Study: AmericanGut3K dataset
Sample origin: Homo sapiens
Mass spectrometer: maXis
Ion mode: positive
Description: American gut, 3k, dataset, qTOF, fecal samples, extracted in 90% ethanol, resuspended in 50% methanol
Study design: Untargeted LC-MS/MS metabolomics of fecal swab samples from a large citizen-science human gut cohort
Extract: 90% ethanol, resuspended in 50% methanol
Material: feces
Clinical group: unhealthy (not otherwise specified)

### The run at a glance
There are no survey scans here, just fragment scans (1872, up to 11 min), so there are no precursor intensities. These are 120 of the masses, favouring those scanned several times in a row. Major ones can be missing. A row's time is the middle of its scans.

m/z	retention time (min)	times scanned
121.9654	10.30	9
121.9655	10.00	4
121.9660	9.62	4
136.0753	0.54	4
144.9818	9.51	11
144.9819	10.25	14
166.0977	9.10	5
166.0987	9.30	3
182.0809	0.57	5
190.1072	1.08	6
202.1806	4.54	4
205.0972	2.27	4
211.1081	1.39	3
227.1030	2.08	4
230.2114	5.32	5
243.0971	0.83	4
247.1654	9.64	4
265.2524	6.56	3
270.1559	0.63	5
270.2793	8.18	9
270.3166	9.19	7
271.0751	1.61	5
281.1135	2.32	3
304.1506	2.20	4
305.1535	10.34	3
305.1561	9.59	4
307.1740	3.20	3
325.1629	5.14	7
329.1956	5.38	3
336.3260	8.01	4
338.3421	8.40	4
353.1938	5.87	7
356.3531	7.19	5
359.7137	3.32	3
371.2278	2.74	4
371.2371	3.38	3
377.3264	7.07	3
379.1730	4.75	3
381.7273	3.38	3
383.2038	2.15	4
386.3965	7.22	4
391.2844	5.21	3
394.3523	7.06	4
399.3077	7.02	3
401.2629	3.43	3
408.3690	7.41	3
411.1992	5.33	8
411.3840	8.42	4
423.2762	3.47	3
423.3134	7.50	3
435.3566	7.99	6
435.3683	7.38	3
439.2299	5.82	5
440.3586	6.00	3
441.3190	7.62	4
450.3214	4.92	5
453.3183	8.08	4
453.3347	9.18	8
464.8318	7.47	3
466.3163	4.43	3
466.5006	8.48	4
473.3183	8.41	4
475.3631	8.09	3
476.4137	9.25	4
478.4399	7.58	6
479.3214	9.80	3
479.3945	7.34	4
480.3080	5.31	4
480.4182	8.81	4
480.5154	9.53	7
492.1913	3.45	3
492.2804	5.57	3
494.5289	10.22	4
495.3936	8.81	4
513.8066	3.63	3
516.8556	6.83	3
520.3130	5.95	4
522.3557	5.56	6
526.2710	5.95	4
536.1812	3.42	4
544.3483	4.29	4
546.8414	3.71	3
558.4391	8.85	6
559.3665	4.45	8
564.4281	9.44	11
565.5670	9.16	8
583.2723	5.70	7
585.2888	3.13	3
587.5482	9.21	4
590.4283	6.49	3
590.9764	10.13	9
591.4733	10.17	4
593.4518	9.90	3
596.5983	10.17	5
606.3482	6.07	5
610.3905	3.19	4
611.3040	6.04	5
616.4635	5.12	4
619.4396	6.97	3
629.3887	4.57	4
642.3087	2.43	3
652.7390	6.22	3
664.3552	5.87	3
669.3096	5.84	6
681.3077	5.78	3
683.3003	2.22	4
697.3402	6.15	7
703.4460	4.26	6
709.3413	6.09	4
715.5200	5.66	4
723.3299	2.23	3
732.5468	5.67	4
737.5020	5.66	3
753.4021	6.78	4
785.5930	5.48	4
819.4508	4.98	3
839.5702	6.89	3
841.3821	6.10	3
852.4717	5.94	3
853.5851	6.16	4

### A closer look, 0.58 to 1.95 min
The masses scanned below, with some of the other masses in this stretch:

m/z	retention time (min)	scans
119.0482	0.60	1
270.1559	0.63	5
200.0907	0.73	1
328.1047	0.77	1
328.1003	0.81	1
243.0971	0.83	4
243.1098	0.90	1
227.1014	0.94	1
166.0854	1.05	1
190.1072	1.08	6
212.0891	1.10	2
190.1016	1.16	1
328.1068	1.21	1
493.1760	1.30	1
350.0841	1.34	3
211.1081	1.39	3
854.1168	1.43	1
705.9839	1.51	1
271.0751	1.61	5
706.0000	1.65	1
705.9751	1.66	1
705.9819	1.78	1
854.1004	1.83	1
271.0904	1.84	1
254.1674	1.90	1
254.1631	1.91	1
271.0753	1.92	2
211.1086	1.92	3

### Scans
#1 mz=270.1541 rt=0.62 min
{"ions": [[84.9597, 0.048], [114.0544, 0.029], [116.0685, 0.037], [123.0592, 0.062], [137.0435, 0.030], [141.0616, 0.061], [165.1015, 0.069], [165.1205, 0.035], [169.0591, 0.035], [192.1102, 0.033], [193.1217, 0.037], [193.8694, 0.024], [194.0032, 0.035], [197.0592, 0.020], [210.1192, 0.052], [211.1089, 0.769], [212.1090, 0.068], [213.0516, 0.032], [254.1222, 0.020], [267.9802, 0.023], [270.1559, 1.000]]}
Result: Ion formula probably C11H20N5O3+. This scan alone may not settle the call.

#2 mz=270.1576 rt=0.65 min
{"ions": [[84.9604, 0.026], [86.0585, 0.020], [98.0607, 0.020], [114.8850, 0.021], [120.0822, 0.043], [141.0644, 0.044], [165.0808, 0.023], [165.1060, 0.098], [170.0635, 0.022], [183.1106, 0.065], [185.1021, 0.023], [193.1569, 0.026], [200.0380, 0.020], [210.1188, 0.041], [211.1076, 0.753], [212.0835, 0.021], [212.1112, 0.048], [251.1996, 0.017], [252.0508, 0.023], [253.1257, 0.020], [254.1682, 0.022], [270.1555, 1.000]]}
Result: C11H20N5O3+; most likely C11H19N5O3 as [M+H]+. No structure assigned. This scan alone may not settle the call. (p = 0.80)

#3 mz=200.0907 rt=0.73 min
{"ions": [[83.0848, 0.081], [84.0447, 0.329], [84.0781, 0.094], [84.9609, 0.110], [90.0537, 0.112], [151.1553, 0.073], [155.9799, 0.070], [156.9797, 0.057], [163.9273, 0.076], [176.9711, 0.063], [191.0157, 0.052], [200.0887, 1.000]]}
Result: Small ions: 90.0537 C3H8NO2+, 84.0447 C4H6NO+, 83.0848 C6H11+. No formula scored well. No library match.

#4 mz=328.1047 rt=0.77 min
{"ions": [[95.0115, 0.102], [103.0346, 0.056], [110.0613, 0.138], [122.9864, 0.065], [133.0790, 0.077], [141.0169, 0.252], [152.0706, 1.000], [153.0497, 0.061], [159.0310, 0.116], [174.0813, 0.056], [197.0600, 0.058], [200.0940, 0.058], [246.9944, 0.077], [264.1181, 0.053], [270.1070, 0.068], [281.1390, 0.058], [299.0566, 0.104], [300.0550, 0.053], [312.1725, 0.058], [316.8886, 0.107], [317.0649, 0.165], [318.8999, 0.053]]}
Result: Small ions: 152.0706 C8H10NO2+. No formula scored well. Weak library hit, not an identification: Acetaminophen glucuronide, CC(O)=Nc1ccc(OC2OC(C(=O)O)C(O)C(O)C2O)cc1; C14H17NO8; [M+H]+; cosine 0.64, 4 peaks.

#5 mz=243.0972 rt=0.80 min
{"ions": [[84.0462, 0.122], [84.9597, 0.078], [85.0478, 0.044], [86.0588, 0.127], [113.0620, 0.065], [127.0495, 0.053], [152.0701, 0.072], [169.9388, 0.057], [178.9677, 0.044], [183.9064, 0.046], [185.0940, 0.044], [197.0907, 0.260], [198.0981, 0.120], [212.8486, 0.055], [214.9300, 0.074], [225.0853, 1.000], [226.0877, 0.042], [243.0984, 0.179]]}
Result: Losses from the precursor: H2O to 225.0853, CH2O2 to 197.0907. C10H15N2O5+; most likely C10H14N2O5 as [M+H]+. No structure assigned. This scan alone may not settle the call. (p = 0.90).
Possible structures for C10H14N2O5 [M+H]+ (probability): 0.13 O=C(O)CCC1NC(=O)C2CC(O)CN2C1=O (in silico); 0.87 something else

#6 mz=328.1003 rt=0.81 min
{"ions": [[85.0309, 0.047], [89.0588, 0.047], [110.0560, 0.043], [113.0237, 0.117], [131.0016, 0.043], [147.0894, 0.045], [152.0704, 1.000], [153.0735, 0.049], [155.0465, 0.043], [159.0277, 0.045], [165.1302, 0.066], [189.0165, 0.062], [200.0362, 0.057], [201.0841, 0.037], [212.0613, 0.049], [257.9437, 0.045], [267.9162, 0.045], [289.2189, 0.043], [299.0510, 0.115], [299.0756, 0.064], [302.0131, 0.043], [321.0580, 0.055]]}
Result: Small ions: 113.0237 C5H5O3+. No formula scored well. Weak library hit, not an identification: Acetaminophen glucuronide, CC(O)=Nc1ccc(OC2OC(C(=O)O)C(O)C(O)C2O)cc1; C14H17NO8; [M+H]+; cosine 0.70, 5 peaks.

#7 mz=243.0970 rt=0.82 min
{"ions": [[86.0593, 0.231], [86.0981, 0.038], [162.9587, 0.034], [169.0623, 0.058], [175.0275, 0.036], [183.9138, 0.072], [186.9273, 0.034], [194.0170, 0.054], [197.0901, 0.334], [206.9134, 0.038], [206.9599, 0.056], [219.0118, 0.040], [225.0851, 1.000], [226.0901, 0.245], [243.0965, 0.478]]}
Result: Losses from the precursor: H2O to 225.0851, CH2O2 to 197.0901. C10H15N2O5+; most likely C10H14N2O5 as [M+H]+. No structure assigned. This scan alone may not settle the call. (p = 0.90).
Possible structures for C10H14N2O5 [M+H]+ (probability): 0.12 O=C(O)CCC1NC(=O)C2CC(O)CN2C1=O (in silico); 0.88 something else

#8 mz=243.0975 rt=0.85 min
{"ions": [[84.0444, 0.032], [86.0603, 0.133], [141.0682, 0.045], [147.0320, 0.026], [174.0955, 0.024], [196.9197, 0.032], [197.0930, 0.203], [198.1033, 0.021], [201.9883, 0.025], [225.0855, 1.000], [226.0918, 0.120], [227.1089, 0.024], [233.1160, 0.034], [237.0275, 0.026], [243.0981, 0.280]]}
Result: Losses from the precursor: H2O to 225.0855. C10H15N2O5+; most likely C10H14N2O5 as [M+H]+. No structure assigned. This scan alone may not settle the call. (p = 0.89).
Possible structures for C10H14N2O5 [M+H]+ (probability): 0.12 O=C(O)CCC1NC(=O)C2CC(O)CN2C1=O (in silico); 0.88 something else

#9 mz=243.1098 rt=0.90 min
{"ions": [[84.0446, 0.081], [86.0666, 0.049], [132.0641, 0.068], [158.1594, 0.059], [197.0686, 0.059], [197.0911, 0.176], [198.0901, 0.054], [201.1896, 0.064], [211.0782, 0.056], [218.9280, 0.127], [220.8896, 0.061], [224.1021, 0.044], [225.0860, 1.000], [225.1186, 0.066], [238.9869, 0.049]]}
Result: Ion formula probably C12H16N2NaO2+. Another ion of the same compound would help confirm this. Much of the strong signal is not assigned to this ion.

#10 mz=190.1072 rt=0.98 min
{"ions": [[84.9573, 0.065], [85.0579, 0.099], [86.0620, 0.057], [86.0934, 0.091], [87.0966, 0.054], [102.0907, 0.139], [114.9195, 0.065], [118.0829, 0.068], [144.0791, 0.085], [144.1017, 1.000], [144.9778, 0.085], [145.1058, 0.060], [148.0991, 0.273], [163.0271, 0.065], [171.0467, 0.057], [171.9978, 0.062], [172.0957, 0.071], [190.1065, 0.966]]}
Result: Losses from the precursor: CH2O2 to 144.1017. Composition C8H16NO4+; not identified further. This scan alone may not settle the call. (p = 0.98)

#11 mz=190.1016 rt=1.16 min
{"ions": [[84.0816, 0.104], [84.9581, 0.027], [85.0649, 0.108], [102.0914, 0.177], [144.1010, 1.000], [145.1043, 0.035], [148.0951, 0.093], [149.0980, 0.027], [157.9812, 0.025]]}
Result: Small ions: 102.0914 C5H12NO+, 85.0649 C5H9O+, 84.0816 C5H10N+. No formula scored well. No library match.

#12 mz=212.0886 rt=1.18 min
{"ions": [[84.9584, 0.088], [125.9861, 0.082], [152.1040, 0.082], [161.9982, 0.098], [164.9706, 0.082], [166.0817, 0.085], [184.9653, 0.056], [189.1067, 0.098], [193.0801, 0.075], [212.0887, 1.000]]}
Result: Losses from the precursor: CH2O2 to 166.0817. Composition C8H15NNaO4+; not identified further. Another ion of the same compound would help confirm this.

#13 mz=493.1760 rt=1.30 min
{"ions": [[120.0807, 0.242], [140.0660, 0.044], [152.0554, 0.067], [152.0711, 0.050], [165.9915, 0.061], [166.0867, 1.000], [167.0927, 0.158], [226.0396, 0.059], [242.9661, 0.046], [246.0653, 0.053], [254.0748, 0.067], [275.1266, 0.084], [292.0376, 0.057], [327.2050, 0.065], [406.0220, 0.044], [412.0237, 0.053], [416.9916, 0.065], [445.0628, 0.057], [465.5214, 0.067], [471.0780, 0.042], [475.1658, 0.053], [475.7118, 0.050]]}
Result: Small ions: 166.0867 C9H12NO2+, 152.0711 C8H10NO2+, 120.0807 C8H10N+. No formula scored well. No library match.

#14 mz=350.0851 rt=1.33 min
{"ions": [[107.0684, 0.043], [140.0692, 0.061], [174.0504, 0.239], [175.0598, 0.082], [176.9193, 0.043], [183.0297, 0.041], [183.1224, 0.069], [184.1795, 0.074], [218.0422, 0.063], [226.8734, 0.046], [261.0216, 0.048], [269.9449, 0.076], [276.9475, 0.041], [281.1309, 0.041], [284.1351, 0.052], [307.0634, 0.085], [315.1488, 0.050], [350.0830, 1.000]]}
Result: Losses from the precursor: C5H8O4 to 218.0422. Tentatively Acetaminophen glucuronide, CC(=O)Nc1ccc(OC2OC(C(=O)O)C(O)C(O)C2O)cc1 or a related isomer (C14H17NO8, [M+Na]+).

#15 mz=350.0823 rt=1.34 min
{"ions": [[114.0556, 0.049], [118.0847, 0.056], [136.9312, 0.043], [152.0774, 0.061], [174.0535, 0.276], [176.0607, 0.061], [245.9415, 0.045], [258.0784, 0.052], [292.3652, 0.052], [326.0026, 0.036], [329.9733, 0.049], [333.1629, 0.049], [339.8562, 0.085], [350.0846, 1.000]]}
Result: Composition C14H17NNaO8+; not identified further. This scan alone may not settle the call.

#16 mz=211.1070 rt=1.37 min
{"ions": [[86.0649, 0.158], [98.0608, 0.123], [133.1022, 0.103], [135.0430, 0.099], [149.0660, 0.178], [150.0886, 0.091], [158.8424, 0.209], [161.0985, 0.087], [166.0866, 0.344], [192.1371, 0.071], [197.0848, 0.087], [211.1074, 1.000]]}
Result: Ion formula probably C10H15N2O3+. This scan alone may not settle the call.

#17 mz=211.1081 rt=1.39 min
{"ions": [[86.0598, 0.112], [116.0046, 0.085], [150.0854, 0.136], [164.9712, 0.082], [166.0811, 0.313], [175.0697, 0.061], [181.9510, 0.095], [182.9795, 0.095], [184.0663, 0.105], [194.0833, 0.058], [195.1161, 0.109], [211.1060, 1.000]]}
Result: Ion formula probably C10H15N2O3+. This scan alone may not settle the call.

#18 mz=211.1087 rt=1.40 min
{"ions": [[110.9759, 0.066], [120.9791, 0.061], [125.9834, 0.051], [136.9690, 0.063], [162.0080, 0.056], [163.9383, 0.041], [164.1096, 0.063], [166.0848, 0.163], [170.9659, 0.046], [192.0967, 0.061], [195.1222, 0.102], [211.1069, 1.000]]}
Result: Ion formula probably C10H15N2O3+. This scan alone may not settle the call.

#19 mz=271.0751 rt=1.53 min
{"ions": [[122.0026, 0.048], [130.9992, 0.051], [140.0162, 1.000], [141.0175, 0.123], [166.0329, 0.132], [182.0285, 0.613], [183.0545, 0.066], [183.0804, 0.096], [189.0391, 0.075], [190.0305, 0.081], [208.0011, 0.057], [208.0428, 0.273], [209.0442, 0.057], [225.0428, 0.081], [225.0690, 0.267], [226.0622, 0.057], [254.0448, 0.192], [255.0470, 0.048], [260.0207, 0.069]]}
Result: Losses from the precursor: CH2O2 to 225.0690. Ion formula probably C11H15N2O4S+. This spectrum alone may not be enough to confirm it. (p = 0.62)

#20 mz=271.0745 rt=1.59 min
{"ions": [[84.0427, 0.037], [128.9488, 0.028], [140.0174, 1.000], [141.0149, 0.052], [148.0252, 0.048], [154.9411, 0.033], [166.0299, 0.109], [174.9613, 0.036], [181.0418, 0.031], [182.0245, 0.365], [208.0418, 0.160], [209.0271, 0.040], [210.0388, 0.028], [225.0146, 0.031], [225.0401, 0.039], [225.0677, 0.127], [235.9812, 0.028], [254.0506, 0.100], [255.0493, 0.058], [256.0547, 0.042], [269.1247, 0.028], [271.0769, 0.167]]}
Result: Losses from the precursor: CH2O2 to 225.0677. Ion formula probably C11H15N2O4S+. This spectrum alone may not be enough to confirm it.

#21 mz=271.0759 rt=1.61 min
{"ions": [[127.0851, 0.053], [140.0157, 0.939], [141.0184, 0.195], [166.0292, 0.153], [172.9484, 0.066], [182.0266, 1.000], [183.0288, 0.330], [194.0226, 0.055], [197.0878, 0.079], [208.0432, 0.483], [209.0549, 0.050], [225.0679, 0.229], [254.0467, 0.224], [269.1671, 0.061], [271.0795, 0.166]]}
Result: Fragment formulas: 225.0679 C10H13N2O2S+, 208.0432 C10H10NO2S+, 182.0266 C8H8NO2S+, 140.0157 C6H6NOS+. Likely 3-(Cystein-S-yl)paracetamol, CC(=O)Nc1ccc(O)c(SCC(N)C(=O)O)c1 (C11H14N2O4S, [M+H]+). (p = 0.76). Likely class: Carboxylic acids and derivatives.
Possible structures for C11H14N2O4S [M+H]+ (probability): 0.76 3-(Cystein-S-yl)paracetamol, CC(=O)Nc1ccc(O)c(SCC(N)C(=O)O)c1; 0.24 something else

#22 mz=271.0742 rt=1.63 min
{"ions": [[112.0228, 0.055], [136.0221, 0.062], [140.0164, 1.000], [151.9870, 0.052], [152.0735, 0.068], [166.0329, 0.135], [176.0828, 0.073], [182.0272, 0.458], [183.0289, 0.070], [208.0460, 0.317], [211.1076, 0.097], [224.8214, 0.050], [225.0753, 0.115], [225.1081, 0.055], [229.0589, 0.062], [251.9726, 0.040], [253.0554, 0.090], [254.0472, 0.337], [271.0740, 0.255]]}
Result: Losses from the precursor: NH3 to 254.0472. Likely 3-(Cystein-S-yl)paracetamol, CC(=O)Nc1ccc(O)c(SCC(N)C(=O)O)c1 (C11H14N2O4S, [M+H]+). (p = 0.73).
Possible structures for C11H14N2O4S [M+H]+ (probability): 0.73 3-(Cystein-S-yl)paracetamol, CC(=O)Nc1ccc(O)c(SCC(N)C(=O)O)c1; 0.27 something else

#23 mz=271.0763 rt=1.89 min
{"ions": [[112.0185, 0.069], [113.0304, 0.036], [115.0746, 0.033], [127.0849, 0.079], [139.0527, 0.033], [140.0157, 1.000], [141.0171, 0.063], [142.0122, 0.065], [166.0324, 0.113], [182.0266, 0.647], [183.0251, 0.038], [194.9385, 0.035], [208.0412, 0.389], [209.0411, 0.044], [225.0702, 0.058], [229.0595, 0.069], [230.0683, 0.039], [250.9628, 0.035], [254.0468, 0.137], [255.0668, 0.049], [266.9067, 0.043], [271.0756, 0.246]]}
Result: Likely 3-(Cystein-S-yl)paracetamol, CC(=O)Nc1ccc(O)c(SCC(N)C(=O)O)c1 (C11H14N2O4S, [M+H]+). (p = 0.75). Likely class: Carboxylic acids and derivatives.
Possible structures for C11H14N2O4S [M+H]+ (probability): 0.75 3-(Cystein-S-yl)paracetamol, CC(=O)Nc1ccc(O)c(SCC(N)C(=O)O)c1; 0.25 something else

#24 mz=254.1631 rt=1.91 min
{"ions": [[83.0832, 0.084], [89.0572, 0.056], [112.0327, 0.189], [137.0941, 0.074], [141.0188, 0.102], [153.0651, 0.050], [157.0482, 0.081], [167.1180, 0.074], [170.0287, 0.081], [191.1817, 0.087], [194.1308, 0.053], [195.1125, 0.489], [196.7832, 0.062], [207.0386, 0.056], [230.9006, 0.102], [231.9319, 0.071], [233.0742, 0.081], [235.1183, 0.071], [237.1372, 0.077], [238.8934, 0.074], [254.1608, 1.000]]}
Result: Losses from the precursor: NH3 to 237.1372. Small ions: 167.1180 C9H15N2O+. No formula scored well. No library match.

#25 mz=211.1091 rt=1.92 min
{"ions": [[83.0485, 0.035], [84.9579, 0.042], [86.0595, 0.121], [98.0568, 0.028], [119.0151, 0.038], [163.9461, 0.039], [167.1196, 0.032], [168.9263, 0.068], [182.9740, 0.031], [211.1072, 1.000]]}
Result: Losses from the precursor: CO2 to 167.1196. Ion formula probably C10H15N2O3+. This scan alone may not settle the call.

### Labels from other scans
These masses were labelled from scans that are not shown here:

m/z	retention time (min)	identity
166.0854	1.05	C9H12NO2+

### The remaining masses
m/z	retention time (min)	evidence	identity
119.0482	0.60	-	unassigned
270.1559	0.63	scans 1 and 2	probably C11H19N5O3 [M+H]+
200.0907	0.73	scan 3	unassigned
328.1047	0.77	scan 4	unassigned
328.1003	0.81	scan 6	unassigned
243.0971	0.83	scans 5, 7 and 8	probably C10H14N2O5 [M+H]+
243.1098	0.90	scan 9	tentatively C12H16N2NaO2+ (the spectrum may be mixed)
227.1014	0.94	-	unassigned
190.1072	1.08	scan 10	probably C8H16NO4+
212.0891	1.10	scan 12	probably C8H15NNaO4+
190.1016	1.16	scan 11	unassigned
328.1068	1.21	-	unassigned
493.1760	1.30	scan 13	unassigned
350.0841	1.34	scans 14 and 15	tentatively Acetaminophen glucuronide or an isomer, C14H17NO8 [M+Na]+
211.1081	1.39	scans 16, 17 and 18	tentatively C10H15N2O3+
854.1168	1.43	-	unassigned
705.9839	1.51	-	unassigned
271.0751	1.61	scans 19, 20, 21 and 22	likely 3-(Cystein-S-yl)paracetamol, C11H14N2O4S [M+H]+
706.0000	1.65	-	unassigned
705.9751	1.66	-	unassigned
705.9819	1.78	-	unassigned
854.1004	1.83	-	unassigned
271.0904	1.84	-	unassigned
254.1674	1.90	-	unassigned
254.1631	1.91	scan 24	unassigned
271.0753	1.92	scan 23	likely 3-(Cystein-S-yl)paracetamol, C11H14N2O4S [M+H]+
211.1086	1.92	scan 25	tentatively C10H15N2O3+